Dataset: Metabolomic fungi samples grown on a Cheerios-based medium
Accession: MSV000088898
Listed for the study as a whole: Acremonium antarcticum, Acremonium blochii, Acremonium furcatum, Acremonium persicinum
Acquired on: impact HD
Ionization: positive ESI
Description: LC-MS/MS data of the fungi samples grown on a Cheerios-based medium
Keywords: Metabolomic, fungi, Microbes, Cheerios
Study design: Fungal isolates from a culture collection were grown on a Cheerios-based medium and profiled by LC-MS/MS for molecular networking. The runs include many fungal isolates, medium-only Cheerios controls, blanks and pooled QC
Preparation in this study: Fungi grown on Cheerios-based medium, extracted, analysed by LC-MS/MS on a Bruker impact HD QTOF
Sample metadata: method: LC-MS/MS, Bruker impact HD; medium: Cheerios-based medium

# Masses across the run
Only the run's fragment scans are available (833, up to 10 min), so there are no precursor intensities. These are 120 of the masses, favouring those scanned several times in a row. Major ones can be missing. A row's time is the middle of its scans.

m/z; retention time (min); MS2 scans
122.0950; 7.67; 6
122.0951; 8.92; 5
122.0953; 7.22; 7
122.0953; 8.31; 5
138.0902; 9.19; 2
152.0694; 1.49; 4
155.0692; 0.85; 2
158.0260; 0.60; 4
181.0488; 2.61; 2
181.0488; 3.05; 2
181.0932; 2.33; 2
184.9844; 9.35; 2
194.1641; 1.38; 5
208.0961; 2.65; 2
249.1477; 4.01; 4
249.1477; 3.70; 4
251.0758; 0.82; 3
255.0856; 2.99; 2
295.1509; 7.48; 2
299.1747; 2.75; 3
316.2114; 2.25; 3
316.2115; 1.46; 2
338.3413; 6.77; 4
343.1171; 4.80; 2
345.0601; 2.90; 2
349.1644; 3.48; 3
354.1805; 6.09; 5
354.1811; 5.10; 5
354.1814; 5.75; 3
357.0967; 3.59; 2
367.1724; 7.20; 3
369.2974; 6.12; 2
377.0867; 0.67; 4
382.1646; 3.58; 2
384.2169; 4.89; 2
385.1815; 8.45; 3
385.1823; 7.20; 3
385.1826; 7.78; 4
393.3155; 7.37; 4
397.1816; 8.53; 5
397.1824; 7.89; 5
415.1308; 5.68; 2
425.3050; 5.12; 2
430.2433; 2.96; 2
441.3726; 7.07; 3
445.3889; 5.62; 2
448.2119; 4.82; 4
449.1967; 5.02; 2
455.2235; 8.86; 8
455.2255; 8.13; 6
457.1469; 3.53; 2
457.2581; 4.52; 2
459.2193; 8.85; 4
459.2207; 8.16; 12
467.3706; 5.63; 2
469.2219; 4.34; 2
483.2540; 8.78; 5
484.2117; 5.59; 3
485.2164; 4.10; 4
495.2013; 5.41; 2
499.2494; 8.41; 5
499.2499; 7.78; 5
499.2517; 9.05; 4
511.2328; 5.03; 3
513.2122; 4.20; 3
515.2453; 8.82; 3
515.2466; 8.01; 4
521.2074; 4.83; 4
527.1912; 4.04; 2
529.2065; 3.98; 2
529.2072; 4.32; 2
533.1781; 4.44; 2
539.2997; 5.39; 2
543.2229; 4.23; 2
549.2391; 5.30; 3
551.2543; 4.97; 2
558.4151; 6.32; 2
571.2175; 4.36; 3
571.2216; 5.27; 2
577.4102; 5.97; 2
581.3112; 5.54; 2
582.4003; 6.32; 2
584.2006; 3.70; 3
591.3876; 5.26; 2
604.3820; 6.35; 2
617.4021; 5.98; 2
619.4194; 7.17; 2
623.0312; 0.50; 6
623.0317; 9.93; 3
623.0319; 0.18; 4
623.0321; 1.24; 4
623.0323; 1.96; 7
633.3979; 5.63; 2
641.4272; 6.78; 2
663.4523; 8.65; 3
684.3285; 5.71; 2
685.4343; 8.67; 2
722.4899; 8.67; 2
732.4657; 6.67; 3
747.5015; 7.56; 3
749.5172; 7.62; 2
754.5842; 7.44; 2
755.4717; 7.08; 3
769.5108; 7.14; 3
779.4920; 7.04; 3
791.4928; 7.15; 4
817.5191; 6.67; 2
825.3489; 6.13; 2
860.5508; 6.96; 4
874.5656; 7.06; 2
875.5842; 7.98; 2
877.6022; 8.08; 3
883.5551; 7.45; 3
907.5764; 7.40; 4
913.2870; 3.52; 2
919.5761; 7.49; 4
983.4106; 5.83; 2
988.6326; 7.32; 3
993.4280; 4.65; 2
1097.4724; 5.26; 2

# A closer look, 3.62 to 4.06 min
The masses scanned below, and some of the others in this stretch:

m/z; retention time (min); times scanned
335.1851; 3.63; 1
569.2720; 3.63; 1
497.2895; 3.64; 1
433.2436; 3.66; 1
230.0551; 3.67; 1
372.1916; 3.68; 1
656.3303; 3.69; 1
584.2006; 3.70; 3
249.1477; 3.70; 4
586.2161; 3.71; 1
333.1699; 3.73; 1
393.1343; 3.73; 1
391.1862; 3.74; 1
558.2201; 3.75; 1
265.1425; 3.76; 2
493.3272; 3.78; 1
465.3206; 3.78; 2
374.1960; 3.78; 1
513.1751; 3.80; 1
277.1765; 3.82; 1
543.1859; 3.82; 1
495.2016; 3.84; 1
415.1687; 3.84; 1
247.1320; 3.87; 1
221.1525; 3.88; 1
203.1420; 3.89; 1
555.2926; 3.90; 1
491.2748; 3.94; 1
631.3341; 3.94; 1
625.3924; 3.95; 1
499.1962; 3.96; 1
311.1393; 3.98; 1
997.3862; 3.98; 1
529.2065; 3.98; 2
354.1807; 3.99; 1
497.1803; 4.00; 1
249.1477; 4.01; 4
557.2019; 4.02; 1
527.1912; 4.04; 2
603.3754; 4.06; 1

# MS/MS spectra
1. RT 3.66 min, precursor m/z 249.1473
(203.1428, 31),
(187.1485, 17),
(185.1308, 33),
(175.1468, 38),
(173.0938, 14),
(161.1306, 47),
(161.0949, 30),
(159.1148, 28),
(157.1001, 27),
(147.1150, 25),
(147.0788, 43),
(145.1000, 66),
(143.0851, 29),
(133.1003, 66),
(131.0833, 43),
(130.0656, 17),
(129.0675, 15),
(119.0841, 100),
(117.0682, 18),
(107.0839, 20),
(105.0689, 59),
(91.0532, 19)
The ion is C15H21O3+. (p = 1.00).
Fragment ions: 185.1308 C14H17+; 175.1468 C13H19+; 173.0938 C12H13O+; 161.1306 C12H17+; 161.0949 C11H13O+; 159.1148 C12H15+; 157.1001 C12H13+; 147.1150 C11H15+; 147.0788 C10H11O+; 145.1000 C11H13+; 143.0851 C11H11+; 133.1003 C10H13+; 119.0841 C9H11+; 117.0682 C9H9+; 107.0839 C8H11+; 105.0689 C8H9+; 91.0532 C7H7+

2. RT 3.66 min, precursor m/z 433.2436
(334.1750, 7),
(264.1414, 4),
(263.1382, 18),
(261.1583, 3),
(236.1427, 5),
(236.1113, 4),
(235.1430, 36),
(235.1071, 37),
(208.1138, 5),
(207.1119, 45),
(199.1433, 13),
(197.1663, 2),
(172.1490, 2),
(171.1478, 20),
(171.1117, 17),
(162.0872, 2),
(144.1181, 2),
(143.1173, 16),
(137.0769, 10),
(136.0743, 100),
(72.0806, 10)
C22H33N4O5+; most likely C22H32N4O5 as [M+H]+. No structure assigned. (p = 0.94). Likely class: Carboxylic acids and derivatives.
Candidates for C22H32N4O5 [M+H]+, with the chance of each: 9% CC1NC(=O)C(Cc2ccc(O)cc2)NC(=O)C(C(C)C)NC(=O)C(C(C)C)NC1=O (in silico); 8% CC1NC(=O)C(C(C)C)NC(=O)C(C(C)C)NC(=O)C(Cc2ccc(O)cc2)NC1=O (in silico); 83% none of these
Fragment ions: 263.1382 C14H19N2O3+; 236.1427 C17H18N+; 235.1430 C13H19N2O2+; 235.1071 C12H15N2O3+; 207.1119 C11H15N2O2+; 199.1433 C10H19N2O2+; 171.1478 C9H19N2O+; 171.1117 C8H15N2O2+; 143.1173 C7H15N2O+; 136.0743 C8H10NO+; 72.0806 C4H10N+

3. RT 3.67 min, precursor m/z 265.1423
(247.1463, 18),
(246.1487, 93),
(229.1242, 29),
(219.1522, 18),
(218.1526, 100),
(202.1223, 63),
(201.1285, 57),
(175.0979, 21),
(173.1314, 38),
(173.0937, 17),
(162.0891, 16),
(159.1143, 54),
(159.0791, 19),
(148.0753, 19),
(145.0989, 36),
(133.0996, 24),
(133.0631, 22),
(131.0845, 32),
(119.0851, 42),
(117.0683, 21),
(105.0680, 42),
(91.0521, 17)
The ion is C15H21O4+. Some main peaks are unassigned, so the spectrum may be mixed.

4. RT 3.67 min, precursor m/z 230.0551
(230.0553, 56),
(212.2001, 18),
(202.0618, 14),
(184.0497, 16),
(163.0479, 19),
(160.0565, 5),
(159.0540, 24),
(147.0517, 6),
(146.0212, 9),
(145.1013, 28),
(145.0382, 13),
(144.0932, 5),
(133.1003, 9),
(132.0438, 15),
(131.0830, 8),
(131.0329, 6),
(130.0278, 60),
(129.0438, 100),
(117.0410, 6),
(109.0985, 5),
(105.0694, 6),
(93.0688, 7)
C11H8N3O3+; most likely C11H7N3O3 as [M+H]+. No structure assigned. (p = 0.87).
Candidates for C11H7N3O3 [M+H]+, with the chance of each: 6% 5-oxo-4H-pyrazolo[1,5-a]quinazoline-2-carboxylic acid, O=C(O)c1cc2[nH]c(=O)c3ccccc3n2n1; 4% 4-oxo-5H-imidazo[1,2-a]quinoxaline-2-carboxylic acid, O=C(O)c1cn2c(n1)c(=O)[nH]c1ccccc12; 3% O=C(O)c1cn2c(n1)[nH]c(=O)c1ccccc12 (in silico); 87% none of these
Fragment ions: 230.0553 precursor; 184.0497 C10H6N3O+; 163.0479 C8H7N2O2+; 159.0540 C9H7N2O+; 145.0382 C8H5N2O+; 132.0438 C8H6NO+; 129.0438 C8H5N2+

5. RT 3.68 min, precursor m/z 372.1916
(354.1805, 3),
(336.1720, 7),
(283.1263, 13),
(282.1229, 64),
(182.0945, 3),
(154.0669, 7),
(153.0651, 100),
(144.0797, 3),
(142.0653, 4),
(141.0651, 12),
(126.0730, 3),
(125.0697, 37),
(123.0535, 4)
C20H26N3O4+; most likely C20H25N3O4 as [M+H]+. No structure assigned. (p = 0.98). Likely class: Indoles and derivatives.
Candidates for C20H25N3O4 [M+H]+, with the chance of each: 14% COc1nc(C)c(=O)[nH]c1Cc1c[nH]c2c(CC(O)C(C)(C)O)cccc12 (in silico); 86% none of these
Fragment ions: 153.0651 C7H9N2O2+; 141.0651 C6H9N2O2+; 125.0697 C6H9N2O+; 123.0535 C6H7N2O+

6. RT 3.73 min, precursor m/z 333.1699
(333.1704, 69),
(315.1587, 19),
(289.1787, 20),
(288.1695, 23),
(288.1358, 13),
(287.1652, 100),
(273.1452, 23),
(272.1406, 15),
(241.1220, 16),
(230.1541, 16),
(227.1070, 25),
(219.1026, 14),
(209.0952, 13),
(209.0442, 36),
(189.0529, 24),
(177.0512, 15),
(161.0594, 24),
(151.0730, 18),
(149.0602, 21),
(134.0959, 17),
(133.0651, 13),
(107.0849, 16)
Precursor loses H2O to 315.1587, CO2 to 289.1787. Fragments with one fitting formula: 134.0959 C9H12N+, 107.0849 C8H11+. No formula scored well. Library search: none.

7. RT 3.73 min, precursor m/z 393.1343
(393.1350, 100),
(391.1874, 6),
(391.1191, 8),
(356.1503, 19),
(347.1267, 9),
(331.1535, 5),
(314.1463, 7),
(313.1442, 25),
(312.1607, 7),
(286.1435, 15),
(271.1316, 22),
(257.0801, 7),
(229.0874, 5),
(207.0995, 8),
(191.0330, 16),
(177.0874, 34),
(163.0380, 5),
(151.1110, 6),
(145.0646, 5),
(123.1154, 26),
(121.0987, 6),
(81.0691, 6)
Precursor loses CH2O2 to 347.1267. Fragments with one fitting formula: 151.1110 C10H15O+, 123.1154 C9H15+, 81.0691 C6H9+. No formula scored well. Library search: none.

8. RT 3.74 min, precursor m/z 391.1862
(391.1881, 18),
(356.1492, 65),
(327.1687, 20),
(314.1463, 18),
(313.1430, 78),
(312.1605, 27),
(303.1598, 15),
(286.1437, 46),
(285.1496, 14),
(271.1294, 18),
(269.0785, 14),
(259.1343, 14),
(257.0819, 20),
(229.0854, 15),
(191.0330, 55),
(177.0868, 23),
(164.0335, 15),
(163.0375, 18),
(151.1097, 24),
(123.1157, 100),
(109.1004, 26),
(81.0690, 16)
Precursor loses CH2O2 + H2O to 327.1687. Fragments with one fitting formula: 123.1157 C9H15+, 109.1004 C8H13+, 81.0690 C6H9+. No formula scored well. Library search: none.

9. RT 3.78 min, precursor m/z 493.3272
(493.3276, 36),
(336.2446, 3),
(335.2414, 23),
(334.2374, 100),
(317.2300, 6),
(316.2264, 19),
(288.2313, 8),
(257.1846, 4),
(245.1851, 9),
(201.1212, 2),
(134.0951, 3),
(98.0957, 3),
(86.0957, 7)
Tentative composition C27H45N2O6+.

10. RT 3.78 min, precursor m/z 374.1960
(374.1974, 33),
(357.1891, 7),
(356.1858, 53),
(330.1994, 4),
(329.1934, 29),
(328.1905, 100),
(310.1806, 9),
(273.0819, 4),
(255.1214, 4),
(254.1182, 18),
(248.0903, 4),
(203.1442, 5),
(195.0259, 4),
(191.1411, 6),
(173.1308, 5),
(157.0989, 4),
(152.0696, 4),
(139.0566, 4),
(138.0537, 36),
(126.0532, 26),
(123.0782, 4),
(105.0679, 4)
The ion is C21H28NO5+.

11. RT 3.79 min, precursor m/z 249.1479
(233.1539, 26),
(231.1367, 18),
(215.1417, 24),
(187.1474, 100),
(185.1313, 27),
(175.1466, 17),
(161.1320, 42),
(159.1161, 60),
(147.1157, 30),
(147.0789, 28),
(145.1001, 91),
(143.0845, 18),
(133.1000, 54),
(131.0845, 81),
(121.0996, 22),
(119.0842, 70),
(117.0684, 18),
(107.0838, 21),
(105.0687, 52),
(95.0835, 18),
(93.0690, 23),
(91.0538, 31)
The ion is C15H21O3+. (p = 1.00).
Fragment ions: 231.1367 C15H19O2+; 187.1474 C14H19+; 185.1313 C14H17+; 175.1466 C13H19+; 161.1320 C12H17+; 159.1161 C12H15+; 147.1157 C11H15+; 147.0789 C10H11O+; 145.1001 C11H13+; 143.0845 C11H11+; 133.1000 C10H13+; 131.0845 C10H11+; 121.0996 C9H13+; 119.0842 C9H11+; 117.0684 C9H9+; 107.0838 C8H11+; 105.0687 C8H9+; 93.0690 C7H9+; 91.0538 C7H7+

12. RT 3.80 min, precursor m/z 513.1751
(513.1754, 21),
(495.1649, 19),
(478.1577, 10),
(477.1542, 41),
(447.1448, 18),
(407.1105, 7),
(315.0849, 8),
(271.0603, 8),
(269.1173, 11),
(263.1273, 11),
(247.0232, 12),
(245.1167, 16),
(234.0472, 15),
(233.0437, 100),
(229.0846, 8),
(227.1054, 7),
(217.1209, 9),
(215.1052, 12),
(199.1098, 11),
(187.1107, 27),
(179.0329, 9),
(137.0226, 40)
No formula scored well. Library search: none.

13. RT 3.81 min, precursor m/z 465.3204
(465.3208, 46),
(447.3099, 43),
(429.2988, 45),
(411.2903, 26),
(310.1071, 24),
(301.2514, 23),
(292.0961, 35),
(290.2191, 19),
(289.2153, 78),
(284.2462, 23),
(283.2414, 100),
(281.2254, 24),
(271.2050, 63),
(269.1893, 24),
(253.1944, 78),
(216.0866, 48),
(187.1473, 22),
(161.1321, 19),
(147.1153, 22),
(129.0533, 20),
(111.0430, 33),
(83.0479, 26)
Tentative composition C27H45O6+. (p = 0.78).
Candidates for C27H44O6 [M+H]+, with the chance of each: 21% CC1COC2(OC3CC4C5CC(O)C6CC(O)CCC6(C)C5CCC4(C)C3C2C)C(O)C1O; 3% CC1COC2(OC3CC4C5CC(O)C6CC(O)CCC6(C)C5C(O)CC4(C)C3C2C)C(O)C1; 76% none of these
Fragment ions: 465.3208 precursor; 429.2988 C27H41O4+; 301.2514 C21H33O+; 289.2153 C19H29O2+; 283.2414 C21H31+; 271.2050 C19H27O+; 253.1944 C19H25+; 187.1473 C14H19+; 161.1321 C12H17+; 147.1153 C11H15+; 129.0533 C6H9O3+; 111.0430 C6H7O2+; 83.0479 C5H7O+

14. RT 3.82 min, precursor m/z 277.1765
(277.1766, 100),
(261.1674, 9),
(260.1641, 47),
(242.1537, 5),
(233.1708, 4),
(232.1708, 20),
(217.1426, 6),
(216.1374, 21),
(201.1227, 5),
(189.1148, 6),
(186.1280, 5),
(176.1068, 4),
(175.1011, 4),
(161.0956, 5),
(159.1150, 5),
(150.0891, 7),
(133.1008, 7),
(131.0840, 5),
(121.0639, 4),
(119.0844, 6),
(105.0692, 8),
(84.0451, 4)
Fragments with one fitting formula: 159.1150 C12H15+, 131.0840 C10H11+. No formula scored well. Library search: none.

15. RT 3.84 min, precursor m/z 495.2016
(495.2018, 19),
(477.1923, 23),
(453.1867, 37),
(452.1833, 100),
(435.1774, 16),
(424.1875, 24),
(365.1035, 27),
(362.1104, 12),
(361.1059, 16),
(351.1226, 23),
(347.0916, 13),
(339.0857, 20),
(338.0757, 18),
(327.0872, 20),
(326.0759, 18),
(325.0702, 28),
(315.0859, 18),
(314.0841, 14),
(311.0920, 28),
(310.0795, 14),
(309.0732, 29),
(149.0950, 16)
Precursor loses C2H4O2 to 435.1774. Ranked ion formulas (unconfirmed): C29H27N4O4+, score 0.18. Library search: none.

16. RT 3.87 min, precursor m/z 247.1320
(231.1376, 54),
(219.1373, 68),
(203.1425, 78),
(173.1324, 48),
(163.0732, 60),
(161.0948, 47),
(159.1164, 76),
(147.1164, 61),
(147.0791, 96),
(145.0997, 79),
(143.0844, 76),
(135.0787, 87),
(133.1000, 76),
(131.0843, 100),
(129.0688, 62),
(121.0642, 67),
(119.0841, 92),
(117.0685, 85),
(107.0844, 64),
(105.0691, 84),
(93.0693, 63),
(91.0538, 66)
The ion is C15H19O3+. (p = 1.00).
Fragment ions: 219.1373 C14H19O2+; 203.1425 C14H19O+; 163.0732 C10H11O2+; 161.0948 C11H13O+; 159.1164 C12H15+; 147.1164 C11H15+; 147.0791 C10H11O+; 145.0997 C11H13+; 143.0844 C11H11+; 135.0787 C9H11O+; 133.1000 C10H13+; 131.0843 C10H11+; 129.0688 C10H9+; 121.0642 C8H9O+; 119.0841 C9H11+; 117.0685 C9H9+; 107.0844 C8H11+; 105.0691 C8H9+; 93.0693 C7H9+; 91.0538 C7H7+

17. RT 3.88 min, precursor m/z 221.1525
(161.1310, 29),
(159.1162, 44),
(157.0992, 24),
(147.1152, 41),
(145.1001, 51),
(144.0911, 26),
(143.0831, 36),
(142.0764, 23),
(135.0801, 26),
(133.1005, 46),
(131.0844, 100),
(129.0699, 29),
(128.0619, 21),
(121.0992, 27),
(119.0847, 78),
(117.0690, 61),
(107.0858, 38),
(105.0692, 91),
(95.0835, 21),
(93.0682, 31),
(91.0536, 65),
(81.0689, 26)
The ion is C14H21O2+. (p = 1.00).
Fragment ions: 161.1310 C12H17+; 159.1162 C12H15+; 157.0992 C12H13+; 147.1152 C11H15+; 145.1001 C11H13+; 142.0764 C11H10+•; 135.0801 C9H11O+; 133.1005 C10H13+; 131.0844 C10H11+; 121.0992 C9H13+; 119.0847 C9H11+; 117.0690 C9H9+; 105.0692 C8H9+; 93.0682 C7H9+; 91.0536 C7H7+; 81.0689 C6H9+

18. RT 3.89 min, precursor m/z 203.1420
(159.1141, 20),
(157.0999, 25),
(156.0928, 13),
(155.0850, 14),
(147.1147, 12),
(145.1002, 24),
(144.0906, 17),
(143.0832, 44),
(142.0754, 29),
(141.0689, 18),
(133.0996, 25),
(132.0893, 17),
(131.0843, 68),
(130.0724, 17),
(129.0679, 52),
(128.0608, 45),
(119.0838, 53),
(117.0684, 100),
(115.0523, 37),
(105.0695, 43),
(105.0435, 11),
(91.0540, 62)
The ion is C14H19O+. (p = 1.00).
Fragment ions: 157.0999 C12H13+; 156.0928 C12H12+•; 155.0850 C12H11+; 147.1147 C11H15+; 145.1002 C11H13+; 141.0689 C11H9+; 133.0996 C10H13+; 131.0843 C10H11+; 129.0679 C10H9+; 128.0608 C10H8+•; 119.0838 C9H11+; 117.0684 C9H9+; 115.0523 C9H7+; 105.0695 C8H9+; 91.0540 C7H7+

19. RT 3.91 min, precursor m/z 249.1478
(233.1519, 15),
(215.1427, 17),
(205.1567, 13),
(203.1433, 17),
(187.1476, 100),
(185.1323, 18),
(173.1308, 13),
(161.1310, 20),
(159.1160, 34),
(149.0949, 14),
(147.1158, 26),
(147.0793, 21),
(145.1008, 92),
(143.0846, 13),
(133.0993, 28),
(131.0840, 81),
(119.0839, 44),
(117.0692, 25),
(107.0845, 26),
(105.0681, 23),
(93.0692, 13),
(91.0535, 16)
The ion is C15H21O3+. (p = 1.00).
Fragment ions: 205.1567 C14H21O+; 187.1476 C14H19+; 173.1308 C13H17+; 161.1310 C12H17+; 159.1160 C12H15+; 149.0949 C10H13O+; 147.1158 C11H15+; 147.0793 C10H11O+; 145.1008 C11H13+; 143.0846 C11H11+; 133.0993 C10H13+; 131.0840 C10H11+; 119.0839 C9H11+; 117.0692 C9H9+; 107.0845 C8H11+; 105.0681 C8H9+; 93.0692 C7H9+; 91.0535 C7H7+

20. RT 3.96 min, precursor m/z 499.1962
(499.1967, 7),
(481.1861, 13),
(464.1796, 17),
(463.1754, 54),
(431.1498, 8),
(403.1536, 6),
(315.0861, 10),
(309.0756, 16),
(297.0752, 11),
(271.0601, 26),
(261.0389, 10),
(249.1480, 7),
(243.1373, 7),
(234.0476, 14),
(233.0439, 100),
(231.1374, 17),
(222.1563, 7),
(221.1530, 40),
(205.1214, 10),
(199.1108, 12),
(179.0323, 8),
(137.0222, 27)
Ranked ion formulas (unconfirmed): C28H27N4O5+, score 0.16. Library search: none.

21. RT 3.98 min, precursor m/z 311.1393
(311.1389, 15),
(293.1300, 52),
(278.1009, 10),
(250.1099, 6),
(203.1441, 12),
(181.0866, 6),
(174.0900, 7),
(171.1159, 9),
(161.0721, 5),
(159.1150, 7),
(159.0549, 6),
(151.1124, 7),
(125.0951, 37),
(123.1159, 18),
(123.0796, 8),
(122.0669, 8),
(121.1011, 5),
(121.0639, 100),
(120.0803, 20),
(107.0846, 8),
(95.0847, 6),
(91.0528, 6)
Fragments with one fitting formula: 171.1159 C13H15+, 159.1150 C12H15+, 123.1159 C9H15+, 121.1011 C9H13+, 120.0803 C8H10N+, 107.0846 C8H11+, 95.0847 C7H11+, 91.0528 C7H7+. No formula scored well. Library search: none.

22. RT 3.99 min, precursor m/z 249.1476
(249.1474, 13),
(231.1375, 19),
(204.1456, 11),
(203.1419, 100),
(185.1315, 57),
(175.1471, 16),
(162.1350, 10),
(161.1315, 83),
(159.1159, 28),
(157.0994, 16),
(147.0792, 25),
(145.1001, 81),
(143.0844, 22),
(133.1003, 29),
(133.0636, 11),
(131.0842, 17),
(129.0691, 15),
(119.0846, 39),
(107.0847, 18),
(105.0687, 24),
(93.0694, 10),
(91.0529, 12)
The ion is C15H21O3+. (p = 1.00). Likely class: Prenol lipids.
Fragment ions: 249.1474 precursor; 231.1375 C15H19O2+; 203.1419 C14H19O+; 185.1315 C14H17+; 175.1471 C13H19+; 161.1315 C12H17+; 159.1159 C12H15+; 157.0994 C12H13+; 147.0792 C10H11O+; 145.1001 C11H13+; 143.0844 C11H11+; 133.1003 C10H13+; 133.0636 C9H9O+; 131.0842 C10H11+; 129.0691 C10H9+; 119.0846 C9H11+; 107.0847 C8H11+; 105.0687 C8H9+; 93.0694 C7H9+; 91.0529 C7H7+

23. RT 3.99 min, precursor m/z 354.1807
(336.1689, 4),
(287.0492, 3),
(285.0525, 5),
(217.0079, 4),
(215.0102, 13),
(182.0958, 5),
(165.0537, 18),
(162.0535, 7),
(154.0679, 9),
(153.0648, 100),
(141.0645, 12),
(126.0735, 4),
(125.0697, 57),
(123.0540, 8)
C20H24N3O3+; most likely C20H23N3O3 as [M+H]+. No structure assigned. (p = 0.77).
Candidates for C20H23N3O3 [M+H]+, with the chance of each: 19% Astepyrazinol B, COc1nc(C)c(=O)[nH]c1CC1C(=O)Nc2c(CC=C(C)C)cccc21; 4% COc1nc(C)c(=O)[nH]c1Cc1c[nH]c2c(C(O)C=C(C)C)cccc12 (in silico); 77% none of these
Fragment ions: 336.1689 C20H22N3O2+; 182.0958 C13H12N+; 165.0537 C9H9O3+; 162.0535 C9H8NO2+; 153.0648 C7H9N2O2+; 141.0645 C6H9N2O2+; 125.0697 C6H9N2O+; 123.0540 C6H7N2O+

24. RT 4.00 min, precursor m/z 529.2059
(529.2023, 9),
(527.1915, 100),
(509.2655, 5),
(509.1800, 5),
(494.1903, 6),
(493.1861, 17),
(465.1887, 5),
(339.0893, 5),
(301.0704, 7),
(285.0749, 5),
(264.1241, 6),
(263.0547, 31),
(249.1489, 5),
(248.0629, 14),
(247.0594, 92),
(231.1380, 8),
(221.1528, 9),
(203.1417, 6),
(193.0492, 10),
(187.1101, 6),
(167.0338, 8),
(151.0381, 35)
Tentative composition C28H33O10+. Another ion of the same compound would help confirm this.

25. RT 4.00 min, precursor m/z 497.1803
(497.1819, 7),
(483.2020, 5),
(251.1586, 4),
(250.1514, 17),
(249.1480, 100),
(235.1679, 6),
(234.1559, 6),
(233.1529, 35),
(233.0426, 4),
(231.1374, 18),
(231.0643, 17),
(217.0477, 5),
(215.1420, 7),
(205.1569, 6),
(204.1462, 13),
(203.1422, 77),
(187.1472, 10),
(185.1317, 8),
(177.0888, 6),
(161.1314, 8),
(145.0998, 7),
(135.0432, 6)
Fragments with one fitting formula: 161.1314 C12H17+, 145.0998 C11H13+. No formula scored well. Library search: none.

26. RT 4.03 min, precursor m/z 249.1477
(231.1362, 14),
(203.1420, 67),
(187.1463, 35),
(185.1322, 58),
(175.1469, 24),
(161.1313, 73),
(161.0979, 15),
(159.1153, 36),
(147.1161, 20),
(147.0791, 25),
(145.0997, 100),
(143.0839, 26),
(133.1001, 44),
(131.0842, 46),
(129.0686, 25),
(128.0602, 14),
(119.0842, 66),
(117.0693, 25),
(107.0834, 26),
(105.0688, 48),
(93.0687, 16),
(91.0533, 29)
The ion is C15H21O3+. (p = 1.00). Likely class: Prenol lipids.
Fragment ions: 231.1362 C15H19O2+; 203.1420 C14H19O+; 187.1463 C14H19+; 175.1469 C13H19+; 161.1313 C12H17+; 159.1153 C12H15+; 147.1161 C11H15+; 147.0791 C10H11O+; 145.0997 C11H13+; 143.0839 C11H11+; 133.1001 C10H13+; 131.0842 C10H11+; 129.0686 C10H9+; 128.0602 C10H8+•; 119.0842 C9H11+; 117.0693 C9H9+; 105.0688 C8H9+; 93.0687 C7H9+; 91.0533 C7H7+

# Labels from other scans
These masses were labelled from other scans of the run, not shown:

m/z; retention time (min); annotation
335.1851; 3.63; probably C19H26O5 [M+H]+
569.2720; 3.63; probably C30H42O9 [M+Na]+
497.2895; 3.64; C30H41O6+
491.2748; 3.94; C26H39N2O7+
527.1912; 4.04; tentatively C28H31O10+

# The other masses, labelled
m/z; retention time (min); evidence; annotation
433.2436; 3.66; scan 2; probably C22H32N4O5 [M+H]+
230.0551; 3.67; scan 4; probably C11H7N3O3 [M+H]+
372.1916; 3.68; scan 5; probably C20H25N3O4 [M+H]+
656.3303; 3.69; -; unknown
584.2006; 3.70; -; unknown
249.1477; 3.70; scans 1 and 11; C15H21O3+
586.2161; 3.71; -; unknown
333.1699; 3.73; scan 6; unknown
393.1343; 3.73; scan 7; unknown
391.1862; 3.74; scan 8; unknown
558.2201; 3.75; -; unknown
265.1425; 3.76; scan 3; probably C15H21O4+ (the spectrum may be mixed)
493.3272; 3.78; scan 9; tentatively C27H45N2O6+
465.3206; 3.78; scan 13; tentatively C27H45O6+
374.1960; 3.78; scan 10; probably C21H28NO5+
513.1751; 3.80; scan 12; unknown
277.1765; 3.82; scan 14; unknown
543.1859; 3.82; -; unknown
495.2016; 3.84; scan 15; unknown
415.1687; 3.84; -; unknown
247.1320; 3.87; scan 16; C15H19O3+
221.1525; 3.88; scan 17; C14H21O2+
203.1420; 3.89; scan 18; C14H19O+
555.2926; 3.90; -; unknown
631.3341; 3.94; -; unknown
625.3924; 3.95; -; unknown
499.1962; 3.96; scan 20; unknown
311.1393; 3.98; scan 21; unknown
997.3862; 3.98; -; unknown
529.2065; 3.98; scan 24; tentatively C28H33O10+
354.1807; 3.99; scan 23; probably C20H23N3O3 [M+H]+
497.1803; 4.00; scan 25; unknown
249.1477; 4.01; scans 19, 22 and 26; C15H21O3+
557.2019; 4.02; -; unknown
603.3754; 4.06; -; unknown